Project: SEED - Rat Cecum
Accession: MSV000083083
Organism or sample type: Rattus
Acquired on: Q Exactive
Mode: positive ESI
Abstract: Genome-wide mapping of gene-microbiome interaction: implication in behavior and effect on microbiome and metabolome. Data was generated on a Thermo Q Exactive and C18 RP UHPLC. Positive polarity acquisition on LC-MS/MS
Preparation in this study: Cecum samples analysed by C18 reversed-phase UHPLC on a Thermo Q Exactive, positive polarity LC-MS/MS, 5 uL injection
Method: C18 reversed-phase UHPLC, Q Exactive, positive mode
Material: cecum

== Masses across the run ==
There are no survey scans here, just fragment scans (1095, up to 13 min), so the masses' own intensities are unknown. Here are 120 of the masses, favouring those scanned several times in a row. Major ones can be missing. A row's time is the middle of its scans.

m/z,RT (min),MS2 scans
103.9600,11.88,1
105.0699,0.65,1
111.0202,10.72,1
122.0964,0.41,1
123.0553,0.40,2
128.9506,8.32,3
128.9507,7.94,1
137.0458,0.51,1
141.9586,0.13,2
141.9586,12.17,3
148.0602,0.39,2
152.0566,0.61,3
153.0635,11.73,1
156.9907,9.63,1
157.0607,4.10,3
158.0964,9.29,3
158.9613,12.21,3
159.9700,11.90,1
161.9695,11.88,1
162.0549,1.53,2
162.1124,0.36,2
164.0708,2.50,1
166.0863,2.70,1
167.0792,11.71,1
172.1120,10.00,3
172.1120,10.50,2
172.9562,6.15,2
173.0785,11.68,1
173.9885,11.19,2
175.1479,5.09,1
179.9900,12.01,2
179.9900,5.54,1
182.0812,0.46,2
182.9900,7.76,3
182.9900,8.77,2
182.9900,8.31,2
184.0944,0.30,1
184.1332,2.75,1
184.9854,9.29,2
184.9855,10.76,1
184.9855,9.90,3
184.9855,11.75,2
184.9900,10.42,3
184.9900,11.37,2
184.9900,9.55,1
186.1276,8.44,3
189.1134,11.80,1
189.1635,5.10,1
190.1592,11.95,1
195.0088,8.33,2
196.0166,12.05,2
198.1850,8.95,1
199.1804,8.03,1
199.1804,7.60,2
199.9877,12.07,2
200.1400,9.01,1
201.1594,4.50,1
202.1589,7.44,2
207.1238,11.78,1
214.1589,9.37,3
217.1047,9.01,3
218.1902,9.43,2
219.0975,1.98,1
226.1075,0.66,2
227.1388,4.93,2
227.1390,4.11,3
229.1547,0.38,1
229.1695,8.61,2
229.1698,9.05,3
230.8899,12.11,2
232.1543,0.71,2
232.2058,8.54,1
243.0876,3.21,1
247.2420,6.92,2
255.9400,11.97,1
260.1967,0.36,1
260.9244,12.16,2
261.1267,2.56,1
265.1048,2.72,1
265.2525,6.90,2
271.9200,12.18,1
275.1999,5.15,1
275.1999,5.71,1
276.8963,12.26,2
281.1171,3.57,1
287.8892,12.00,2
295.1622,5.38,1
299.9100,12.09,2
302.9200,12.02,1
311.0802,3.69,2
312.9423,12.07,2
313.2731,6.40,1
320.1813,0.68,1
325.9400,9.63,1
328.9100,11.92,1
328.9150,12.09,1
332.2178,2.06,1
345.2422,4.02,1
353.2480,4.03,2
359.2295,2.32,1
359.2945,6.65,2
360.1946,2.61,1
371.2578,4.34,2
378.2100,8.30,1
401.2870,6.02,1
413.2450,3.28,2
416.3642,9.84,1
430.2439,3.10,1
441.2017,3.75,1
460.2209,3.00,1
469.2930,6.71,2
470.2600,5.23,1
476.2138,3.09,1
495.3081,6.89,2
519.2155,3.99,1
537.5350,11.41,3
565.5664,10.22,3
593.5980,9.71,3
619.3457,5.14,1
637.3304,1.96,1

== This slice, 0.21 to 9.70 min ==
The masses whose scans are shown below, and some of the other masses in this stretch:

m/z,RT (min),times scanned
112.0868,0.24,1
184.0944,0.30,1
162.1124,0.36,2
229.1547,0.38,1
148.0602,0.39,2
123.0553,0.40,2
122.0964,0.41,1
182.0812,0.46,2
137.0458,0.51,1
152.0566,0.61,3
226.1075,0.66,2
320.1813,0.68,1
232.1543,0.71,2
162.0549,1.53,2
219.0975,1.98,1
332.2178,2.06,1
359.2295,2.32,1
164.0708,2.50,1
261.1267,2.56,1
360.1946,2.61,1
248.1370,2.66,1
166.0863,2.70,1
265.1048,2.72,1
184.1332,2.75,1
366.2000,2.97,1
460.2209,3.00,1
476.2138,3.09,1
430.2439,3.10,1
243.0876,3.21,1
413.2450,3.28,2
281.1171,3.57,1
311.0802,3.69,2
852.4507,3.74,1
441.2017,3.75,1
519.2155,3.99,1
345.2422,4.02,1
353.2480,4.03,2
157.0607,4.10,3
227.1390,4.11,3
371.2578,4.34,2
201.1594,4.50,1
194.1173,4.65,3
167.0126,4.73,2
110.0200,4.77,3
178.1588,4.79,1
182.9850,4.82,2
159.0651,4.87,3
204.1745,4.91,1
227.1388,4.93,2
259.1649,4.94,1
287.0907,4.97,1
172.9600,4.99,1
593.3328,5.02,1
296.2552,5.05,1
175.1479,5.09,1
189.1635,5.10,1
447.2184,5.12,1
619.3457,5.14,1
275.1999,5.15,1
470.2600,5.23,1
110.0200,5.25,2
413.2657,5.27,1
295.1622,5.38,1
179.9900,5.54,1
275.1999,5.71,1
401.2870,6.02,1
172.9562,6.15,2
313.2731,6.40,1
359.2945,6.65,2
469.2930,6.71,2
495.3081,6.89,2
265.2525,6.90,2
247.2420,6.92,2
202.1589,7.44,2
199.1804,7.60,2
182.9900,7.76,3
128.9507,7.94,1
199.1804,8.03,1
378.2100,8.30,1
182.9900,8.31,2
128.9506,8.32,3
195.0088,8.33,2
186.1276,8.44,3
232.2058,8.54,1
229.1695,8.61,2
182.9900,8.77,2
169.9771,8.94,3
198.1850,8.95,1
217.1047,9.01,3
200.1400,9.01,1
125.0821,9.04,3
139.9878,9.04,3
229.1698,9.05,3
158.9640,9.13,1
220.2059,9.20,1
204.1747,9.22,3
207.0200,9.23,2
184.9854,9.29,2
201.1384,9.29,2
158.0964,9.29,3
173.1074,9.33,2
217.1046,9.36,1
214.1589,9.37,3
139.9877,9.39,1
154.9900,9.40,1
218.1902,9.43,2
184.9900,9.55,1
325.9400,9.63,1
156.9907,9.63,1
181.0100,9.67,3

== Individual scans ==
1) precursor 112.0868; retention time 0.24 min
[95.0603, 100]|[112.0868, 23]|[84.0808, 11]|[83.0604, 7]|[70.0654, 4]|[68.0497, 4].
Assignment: Best structure, with high confidence: Histamine, NCCc1c[nH]cn1 (C5H9N3, [M+H]+). Estimated probability 0.96. Likely class: Organonitrogen compounds.
Ranked candidates for C5H9N3 [M+H]+:
- Histamine, NCCc1c[nH]cn1: 0.96
- other: 0.04

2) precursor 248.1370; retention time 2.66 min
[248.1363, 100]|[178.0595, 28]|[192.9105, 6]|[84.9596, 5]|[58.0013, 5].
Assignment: Ion C11H19N3NaO2+, likely [M+Na]+ of C11H19N3O2; structure open. This ion alone may not settle the call. Estimated probability 0.91.

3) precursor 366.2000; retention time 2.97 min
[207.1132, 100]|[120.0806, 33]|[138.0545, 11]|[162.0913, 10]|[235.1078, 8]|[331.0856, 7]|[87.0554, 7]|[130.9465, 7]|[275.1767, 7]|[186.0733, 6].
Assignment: Peaks explained: 207.1132 C11H15N2O2+, 138.0545 C7H8NO2+, 120.0806 C8H10N+. Ion C18H28N3O5+, likely [M+H]+ of C18H27N3O5; structure open. Estimated probability 0.94.
Ranked candidates for C18H27N3O5 [M+H]+:
- Ser-Phe-Ile, CCC(C)C(NC(=O)C(Cc1ccccc1)NC(=O)C(N)CO)C(=O)O: 0.10
- Ser-Phe-Leu, CC(C)CC(NC(=O)C(Cc1ccccc1)NC(=O)C(N)CO)C(=O)O: 0.09
- other: 0.81

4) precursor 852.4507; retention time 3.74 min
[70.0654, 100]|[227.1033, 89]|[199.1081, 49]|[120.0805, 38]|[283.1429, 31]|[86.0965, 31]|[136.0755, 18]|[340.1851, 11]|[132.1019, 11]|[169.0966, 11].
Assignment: Assigned ions: 199.1081 C9H15N2O3+, 120.0805 C8H10N+, 70.0654 C4H8N+. Ion C43H62N7O11+, likely [M+H]+ of C43H61N7O11; structure open. Estimated probability 0.92.

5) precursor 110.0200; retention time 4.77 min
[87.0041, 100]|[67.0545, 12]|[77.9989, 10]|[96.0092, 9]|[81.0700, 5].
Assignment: Reads as inorganic or metal-containing ion. This scan alone may not settle the call. Estimated probability 0.90.

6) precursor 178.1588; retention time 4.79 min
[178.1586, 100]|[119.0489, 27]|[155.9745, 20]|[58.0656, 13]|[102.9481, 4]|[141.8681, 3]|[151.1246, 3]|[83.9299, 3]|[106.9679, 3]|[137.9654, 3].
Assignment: Best ion formula, uncertain: C12H20N+.

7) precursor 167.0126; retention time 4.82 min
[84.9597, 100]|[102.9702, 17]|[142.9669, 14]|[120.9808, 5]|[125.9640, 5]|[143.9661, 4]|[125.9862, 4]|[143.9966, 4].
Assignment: Reads as inorganic or metal-containing ion. Estimated probability 0.80.

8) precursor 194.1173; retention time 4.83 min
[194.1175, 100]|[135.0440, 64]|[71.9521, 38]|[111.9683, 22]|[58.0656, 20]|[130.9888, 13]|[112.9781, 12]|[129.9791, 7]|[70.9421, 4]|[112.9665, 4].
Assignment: Neutral losses: C3H9N to 135.0440. Ion C11H16NO2+, likely [M]+ of C11H16NO2; structure open.

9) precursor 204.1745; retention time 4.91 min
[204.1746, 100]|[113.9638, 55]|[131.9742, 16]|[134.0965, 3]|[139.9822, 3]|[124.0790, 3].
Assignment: The ion is C14H22N+. This ion alone may not settle the call.

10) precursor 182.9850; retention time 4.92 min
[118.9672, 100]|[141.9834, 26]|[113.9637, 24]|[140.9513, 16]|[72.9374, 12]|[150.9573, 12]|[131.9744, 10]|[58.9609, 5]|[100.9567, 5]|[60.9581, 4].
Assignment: Reads as inorganic or metal-containing ion. Estimated probability 0.80.

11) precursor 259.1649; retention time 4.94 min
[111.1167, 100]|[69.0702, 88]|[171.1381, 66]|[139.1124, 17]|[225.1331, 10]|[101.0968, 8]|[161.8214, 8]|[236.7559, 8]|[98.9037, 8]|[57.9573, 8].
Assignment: Best ion formula, uncertain: C12H23N2O4+. Estimated probability 0.53.

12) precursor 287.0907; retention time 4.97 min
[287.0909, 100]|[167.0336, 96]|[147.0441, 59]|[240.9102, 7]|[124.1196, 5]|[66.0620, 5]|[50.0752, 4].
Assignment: [M+H]+ of C16H14O5, probably Sakuranetin, COc1cc(O)c2c(c1)OC(c1ccc(O)cc1)CC2=O. Estimated probability 0.74. Likely class: Flavonoids.
Ranked candidates for C16H14O5 [M+H]+:
- Sakuranetin, COc1cc(O)c2c(c1)OC(c1ccc(O)cc1)CC2=O: 0.74
- Helichrysetin, COc1cc(O)cc(O)c1C(=O)C=Cc1ccc(O)cc1: 0.04
- other: 0.22

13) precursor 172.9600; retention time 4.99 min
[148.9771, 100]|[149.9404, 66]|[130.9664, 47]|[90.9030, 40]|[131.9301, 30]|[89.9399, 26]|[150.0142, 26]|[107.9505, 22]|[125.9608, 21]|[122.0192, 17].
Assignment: Reads as inorganic or metal-containing ion. Estimated probability 0.80.

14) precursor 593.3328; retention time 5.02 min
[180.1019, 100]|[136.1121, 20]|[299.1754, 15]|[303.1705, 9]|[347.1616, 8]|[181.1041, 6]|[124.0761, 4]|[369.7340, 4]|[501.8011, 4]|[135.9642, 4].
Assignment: Assigned product ions: 299.1754 C18H23N2O2+, 180.1019 C10H14NO2+, 136.1121 C9H14N+. Tentatively Urobilinogen, CCC1=C(C)C(Cc2[nH]c(Cc3[nH]c(CC4NC(=O)C(C)=C4CC)c(C)c3CCC(=O)O)c(CCC(=O)O)c2C)NC1=O (C33H44N4O6, [M+H]+). Estimated probability 0.59. Likely class: Tetrapyrroles and derivatives.
Ranked candidates for C33H44N4O6 [M+H]+:
- Urobilinogen, CCC1=C(C)C(Cc2[nH]c(Cc3[nH]c(CC4NC(=O)C(C)=C4CC)c(C)c3CCC(=O)O)c(CCC(=O)O)c2C)NC1=O: 0.59
- CCC1=C(C)C(Cc2[nH]c(Cc3[nH]c(CC4NC(=O)C(CC)=C4C)c(C)c3CCC(=O)O)c(CCC(=O)O)c2C)NC1=O: 0.08
- other: 0.33

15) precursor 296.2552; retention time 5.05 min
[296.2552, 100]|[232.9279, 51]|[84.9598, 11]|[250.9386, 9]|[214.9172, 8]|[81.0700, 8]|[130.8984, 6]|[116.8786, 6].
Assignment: Best ion formula, uncertain: C16H35NNaO2+. This ion alone may not settle the call.

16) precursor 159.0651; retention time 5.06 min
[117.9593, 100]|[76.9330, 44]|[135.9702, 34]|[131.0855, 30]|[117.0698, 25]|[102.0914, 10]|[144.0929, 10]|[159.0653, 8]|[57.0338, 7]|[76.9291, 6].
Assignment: Reads as inorganic or metal-containing ion. This scan alone may not settle the call. Estimated probability 0.78.

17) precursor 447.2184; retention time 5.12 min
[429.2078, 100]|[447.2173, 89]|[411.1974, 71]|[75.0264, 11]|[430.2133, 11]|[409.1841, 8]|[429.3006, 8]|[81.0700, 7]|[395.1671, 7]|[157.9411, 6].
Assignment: Neutral losses: H2O to 429.2078, 2 H2O to 411.1974. Fragments with one fitting formula: 81.0700 C6H9+. Tentative formulas, best first: C19H36NaO10+, score 0.45; C25H35O5S+, score 0.38.

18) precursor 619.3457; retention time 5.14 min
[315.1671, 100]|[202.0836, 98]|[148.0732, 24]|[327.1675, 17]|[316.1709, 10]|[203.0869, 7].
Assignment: [M+Na]+ of C33H48N4O6, probably Stercobilinogen, CCC1C(=O)NC(Cc2[nH]c(Cc3[nH]c(CC4NC(=O)C(C)C4CC)c(C)c3CCC(=O)O)c(CCC(=O)O)c2C)C1C. Estimated probability 0.77.
Ranked candidates for C33H48N4O6 [M+Na]+:
- Stercobilinogen, CCC1C(=O)NC(Cc2[nH]c(Cc3[nH]c(CC4NC(=O)C(C)C4CC)c(C)c3CCC(=O)O)c(CCC(=O)O)c2C)C1C: 0.77
- other: 0.23

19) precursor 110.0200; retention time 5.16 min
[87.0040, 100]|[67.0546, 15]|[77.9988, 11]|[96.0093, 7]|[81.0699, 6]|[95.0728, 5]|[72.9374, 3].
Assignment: Reads as inorganic or metal-containing ion. This scan alone may not settle the call. Estimated probability 0.90.

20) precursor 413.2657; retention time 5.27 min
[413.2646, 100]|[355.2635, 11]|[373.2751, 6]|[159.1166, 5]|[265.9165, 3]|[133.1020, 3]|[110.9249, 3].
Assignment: Ion C24H38NaO4+, likely [M+Na]+ of C24H38O4; structure open. Estimated probability 0.97. Likely class: Steroids and steroid derivatives.

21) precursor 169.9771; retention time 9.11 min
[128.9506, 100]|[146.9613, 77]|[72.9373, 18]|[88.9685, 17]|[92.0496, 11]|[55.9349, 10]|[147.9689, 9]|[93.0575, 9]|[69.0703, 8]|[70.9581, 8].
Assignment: Reads as inorganic or metal-containing ion. Estimated probability 0.80.

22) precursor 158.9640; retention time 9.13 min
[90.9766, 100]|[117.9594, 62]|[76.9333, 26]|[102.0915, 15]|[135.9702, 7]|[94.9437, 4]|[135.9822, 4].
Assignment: Reads as salt cluster ion. Estimated probability 0.80.

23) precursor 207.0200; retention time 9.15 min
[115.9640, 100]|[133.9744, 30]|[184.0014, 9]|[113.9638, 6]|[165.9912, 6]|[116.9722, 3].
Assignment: Reads as inorganic or metal-containing ion. This scan alone may not settle the call. Estimated probability 0.78.

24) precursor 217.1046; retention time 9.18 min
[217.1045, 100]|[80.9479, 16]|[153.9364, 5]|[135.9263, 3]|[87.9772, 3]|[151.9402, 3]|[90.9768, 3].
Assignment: Reads as inorganic or metal-containing ion. Estimated probability 0.80.

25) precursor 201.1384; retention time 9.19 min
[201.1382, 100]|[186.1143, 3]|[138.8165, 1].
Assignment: Ion C13H17N2+, likely [M+H]+ of C13H16N2; structure open. This scan alone may not settle the call. Estimated probability 0.87.

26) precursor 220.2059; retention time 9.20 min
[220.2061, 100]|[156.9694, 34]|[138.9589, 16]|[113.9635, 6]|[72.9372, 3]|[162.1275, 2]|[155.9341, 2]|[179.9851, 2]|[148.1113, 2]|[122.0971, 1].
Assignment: Reads as inorganic or metal-containing ion. Estimated probability 0.80.

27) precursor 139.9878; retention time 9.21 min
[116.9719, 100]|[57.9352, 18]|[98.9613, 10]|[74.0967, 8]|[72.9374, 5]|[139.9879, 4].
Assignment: Reads as nickel adduct ion (NiC4H6N2+). Estimated probability 0.60.

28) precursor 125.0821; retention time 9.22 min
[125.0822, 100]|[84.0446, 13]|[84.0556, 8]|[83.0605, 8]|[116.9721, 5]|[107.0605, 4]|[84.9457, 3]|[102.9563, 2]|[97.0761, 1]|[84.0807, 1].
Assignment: Best ion formula, uncertain: C5H9N4+.

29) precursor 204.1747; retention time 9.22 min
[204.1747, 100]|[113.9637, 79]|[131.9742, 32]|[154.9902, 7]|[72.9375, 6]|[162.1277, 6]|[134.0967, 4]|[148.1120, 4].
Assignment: Best ion formula, uncertain: C14H22N+. The call may need more than this one scan. Much of the strong signal is not assigned to this ion.

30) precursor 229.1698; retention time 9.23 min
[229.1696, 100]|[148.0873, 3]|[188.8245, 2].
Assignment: Best ion formula, uncertain: C15H21N2+. This scan alone may not settle the call.

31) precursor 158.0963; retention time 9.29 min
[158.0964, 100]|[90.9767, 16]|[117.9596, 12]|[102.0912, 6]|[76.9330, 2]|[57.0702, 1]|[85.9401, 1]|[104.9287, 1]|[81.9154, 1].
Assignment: Reads as inorganic or metal-containing ion. This scan alone may not settle the call. Estimated probability 0.78.

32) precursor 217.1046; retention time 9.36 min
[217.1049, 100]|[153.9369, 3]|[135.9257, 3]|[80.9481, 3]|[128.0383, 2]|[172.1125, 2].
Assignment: Reads as inorganic or metal-containing ion. This scan alone may not settle the call. Estimated probability 0.78.

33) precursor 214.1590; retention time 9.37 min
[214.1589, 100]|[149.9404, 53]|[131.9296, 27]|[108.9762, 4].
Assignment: Reads as inorganic or metal-containing ion. This scan alone may not settle the call. Estimated probability 0.78.

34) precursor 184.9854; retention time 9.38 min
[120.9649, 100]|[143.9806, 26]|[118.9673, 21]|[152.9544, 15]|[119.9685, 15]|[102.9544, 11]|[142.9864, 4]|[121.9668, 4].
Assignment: Reads as inorganic or metal-containing ion. Estimated probability 0.80.

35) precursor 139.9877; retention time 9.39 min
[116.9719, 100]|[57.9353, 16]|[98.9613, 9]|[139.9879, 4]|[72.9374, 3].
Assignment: Reads as inorganic or metal-containing ion. Estimated probability 0.80.

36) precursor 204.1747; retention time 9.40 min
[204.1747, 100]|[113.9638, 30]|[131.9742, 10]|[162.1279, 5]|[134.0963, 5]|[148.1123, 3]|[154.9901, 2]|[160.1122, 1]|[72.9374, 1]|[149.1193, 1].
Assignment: Neutral losses: C3H6 to 162.1279. Best ion formula, uncertain: C14H22N+. This scan alone may not settle the call.

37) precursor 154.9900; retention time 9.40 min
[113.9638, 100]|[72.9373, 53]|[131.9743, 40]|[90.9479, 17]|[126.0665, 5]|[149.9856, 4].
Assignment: Reads as inorganic or metal-containing ion. Estimated probability 0.80.

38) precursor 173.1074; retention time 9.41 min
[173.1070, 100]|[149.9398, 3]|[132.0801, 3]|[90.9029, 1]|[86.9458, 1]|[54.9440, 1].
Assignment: The ion is C11H13N2+. This scan alone may not settle the call.

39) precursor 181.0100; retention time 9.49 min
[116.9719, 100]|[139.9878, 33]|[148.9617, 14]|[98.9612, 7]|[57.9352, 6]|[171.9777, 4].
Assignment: Reads as inorganic or metal-containing ion. Estimated probability 0.80.

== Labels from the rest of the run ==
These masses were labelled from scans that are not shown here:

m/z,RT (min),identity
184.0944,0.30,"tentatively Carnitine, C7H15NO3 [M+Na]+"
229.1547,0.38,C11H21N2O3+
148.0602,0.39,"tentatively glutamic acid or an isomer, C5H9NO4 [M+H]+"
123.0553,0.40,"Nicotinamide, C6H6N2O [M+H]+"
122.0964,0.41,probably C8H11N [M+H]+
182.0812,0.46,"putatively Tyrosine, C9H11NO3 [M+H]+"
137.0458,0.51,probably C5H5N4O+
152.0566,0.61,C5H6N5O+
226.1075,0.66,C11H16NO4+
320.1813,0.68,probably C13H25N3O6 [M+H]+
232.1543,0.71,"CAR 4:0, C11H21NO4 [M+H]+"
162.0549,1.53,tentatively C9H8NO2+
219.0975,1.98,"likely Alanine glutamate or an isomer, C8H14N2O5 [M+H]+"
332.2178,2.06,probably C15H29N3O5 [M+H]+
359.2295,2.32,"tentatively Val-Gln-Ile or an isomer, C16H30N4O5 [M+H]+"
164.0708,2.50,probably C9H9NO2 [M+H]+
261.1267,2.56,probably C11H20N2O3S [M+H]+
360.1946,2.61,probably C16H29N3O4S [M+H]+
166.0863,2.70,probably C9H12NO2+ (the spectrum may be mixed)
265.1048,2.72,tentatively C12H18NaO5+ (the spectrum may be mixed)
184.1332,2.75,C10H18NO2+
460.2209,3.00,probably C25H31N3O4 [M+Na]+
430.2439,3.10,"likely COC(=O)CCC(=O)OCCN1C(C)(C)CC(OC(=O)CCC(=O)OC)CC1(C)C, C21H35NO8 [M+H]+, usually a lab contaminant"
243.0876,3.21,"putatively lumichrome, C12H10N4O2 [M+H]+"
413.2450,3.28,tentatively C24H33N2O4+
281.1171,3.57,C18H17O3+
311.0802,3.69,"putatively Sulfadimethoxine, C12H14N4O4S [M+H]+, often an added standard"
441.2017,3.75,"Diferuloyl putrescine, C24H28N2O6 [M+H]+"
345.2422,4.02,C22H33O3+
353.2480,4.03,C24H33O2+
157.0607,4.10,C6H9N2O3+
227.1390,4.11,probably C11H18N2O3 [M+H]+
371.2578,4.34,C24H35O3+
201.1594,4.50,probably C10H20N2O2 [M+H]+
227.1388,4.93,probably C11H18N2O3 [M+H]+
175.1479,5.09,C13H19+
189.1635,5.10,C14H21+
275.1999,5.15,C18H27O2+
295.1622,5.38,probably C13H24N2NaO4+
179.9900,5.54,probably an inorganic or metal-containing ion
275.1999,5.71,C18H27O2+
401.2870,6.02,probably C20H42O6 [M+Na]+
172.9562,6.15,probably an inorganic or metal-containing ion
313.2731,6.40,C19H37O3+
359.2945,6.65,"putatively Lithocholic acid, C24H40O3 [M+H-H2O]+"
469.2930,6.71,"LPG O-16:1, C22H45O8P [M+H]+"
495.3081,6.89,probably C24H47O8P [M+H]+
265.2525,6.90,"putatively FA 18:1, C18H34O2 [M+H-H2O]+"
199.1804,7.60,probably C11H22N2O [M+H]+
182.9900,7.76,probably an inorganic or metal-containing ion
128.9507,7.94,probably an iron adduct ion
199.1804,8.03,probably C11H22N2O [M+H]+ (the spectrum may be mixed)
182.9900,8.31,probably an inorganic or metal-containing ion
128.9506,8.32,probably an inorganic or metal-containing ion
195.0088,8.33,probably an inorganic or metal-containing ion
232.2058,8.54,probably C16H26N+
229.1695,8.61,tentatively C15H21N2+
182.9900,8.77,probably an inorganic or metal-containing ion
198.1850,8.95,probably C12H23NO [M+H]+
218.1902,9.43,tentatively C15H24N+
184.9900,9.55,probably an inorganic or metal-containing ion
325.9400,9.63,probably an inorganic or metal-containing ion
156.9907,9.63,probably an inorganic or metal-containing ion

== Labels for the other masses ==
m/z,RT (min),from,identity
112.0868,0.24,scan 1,"Histamine, C5H9N3 [M+H]+"
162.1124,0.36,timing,probably [M+H]+ of the molecule that gives 184.0944 (tentatively Carnitine)
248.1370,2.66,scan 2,probably C11H19N3O2 [M+Na]+
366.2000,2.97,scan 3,probably C18H27N3O5 [M+H]+
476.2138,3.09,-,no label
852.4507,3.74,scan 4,probably C43H61N7O11 [M+H]+
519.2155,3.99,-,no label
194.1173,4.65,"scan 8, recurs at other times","probably C11H16NO2 [M]+ (perhaps background, or a peak's tail)"
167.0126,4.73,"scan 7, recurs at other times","probably an inorganic or metal-containing ion (perhaps background, or a peak's tail)"
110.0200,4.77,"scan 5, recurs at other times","probably an inorganic or metal-containing ion (perhaps background, or a peak's tail)"
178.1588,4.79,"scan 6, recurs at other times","tentatively C12H20N+ (perhaps background, or a peak's tail)"
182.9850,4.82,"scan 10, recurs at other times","probably an inorganic or metal-containing ion (perhaps background, or a peak's tail)"
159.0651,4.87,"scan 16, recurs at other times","probably an inorganic or metal-containing ion (perhaps background, or a peak's tail)"
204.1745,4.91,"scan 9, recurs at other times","probably C14H22N+ (perhaps background, or a peak's tail)"
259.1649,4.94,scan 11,tentatively C12H23N2O4+
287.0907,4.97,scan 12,"likely Sakuranetin, C16H14O5 [M+H]+"
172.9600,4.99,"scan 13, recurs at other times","probably an inorganic or metal-containing ion (perhaps background, or a peak's tail)"
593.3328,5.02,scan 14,"tentatively Urobilinogen, C33H44N4O6 [M+H]+"
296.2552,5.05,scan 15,tentatively C16H35NNaO2+
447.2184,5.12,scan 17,no label
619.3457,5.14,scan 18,"likely Stercobilinogen, C33H48N4O6 [M+Na]+"
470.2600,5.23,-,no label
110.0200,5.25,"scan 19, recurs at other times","probably an inorganic or metal-containing ion (perhaps background, or a peak's tail)"
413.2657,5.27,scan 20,probably C24H38O4 [M+Na]+
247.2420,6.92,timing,probably [M+H-2H2O]+ of the molecule that gives 265.2525 (putatively FA 18:1)
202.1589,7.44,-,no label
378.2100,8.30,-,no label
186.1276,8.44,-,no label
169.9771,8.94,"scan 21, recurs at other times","probably an inorganic or metal-containing ion (perhaps background, or a peak's tail)"
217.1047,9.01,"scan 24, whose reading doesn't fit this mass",no label
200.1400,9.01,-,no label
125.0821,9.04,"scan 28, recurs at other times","tentatively C5H9N4+ (perhaps background, or a peak's tail)"
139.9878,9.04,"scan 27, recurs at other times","probably a nickel adduct ion (perhaps background, or a peak's tail)"
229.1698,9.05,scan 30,tentatively C15H21N2+
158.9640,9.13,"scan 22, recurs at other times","probably a salt cluster ion (perhaps background, or a peak's tail)"
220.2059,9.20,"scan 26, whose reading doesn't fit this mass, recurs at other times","no label (perhaps background, or a peak's tail)"
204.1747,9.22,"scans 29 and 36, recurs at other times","tentatively C14H22N+ (the spectrum may be mixed) (perhaps background, or a peak's tail)"
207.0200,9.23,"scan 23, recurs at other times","probably an inorganic or metal-containing ion (perhaps background, or a peak's tail)"
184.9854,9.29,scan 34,probably an inorganic or metal-containing ion
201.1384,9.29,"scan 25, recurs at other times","probably C13H16N2 [M+H]+ (perhaps background, or a peak's tail)"
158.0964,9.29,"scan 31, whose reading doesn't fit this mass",no label
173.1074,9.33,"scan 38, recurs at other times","probably C11H13N2+ (perhaps background, or a peak's tail)"
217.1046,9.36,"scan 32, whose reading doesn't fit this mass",no label
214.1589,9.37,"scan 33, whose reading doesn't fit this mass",no label
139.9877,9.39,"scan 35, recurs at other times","probably an inorganic or metal-containing ion (perhaps background, or a peak's tail)"
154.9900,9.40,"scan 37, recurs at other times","probably an inorganic or metal-containing ion (perhaps background, or a peak's tail)"
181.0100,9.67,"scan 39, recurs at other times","probably an inorganic or metal-containing ion (perhaps background, or a peak's tail)"

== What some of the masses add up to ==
- At 0.30 min, 2 masses probably come from one molecule, tentatively Carnitine (C7H15NO3): 184.0944 [M+Na]+ and 162.1124 [M+H]+.
- At 6.90 min, 2 masses probably come from one molecule, putatively FA 18:1 (C18H34O2): 265.2525 [M+H-H2O]+ and 247.2420 [M+H-2H2O]+.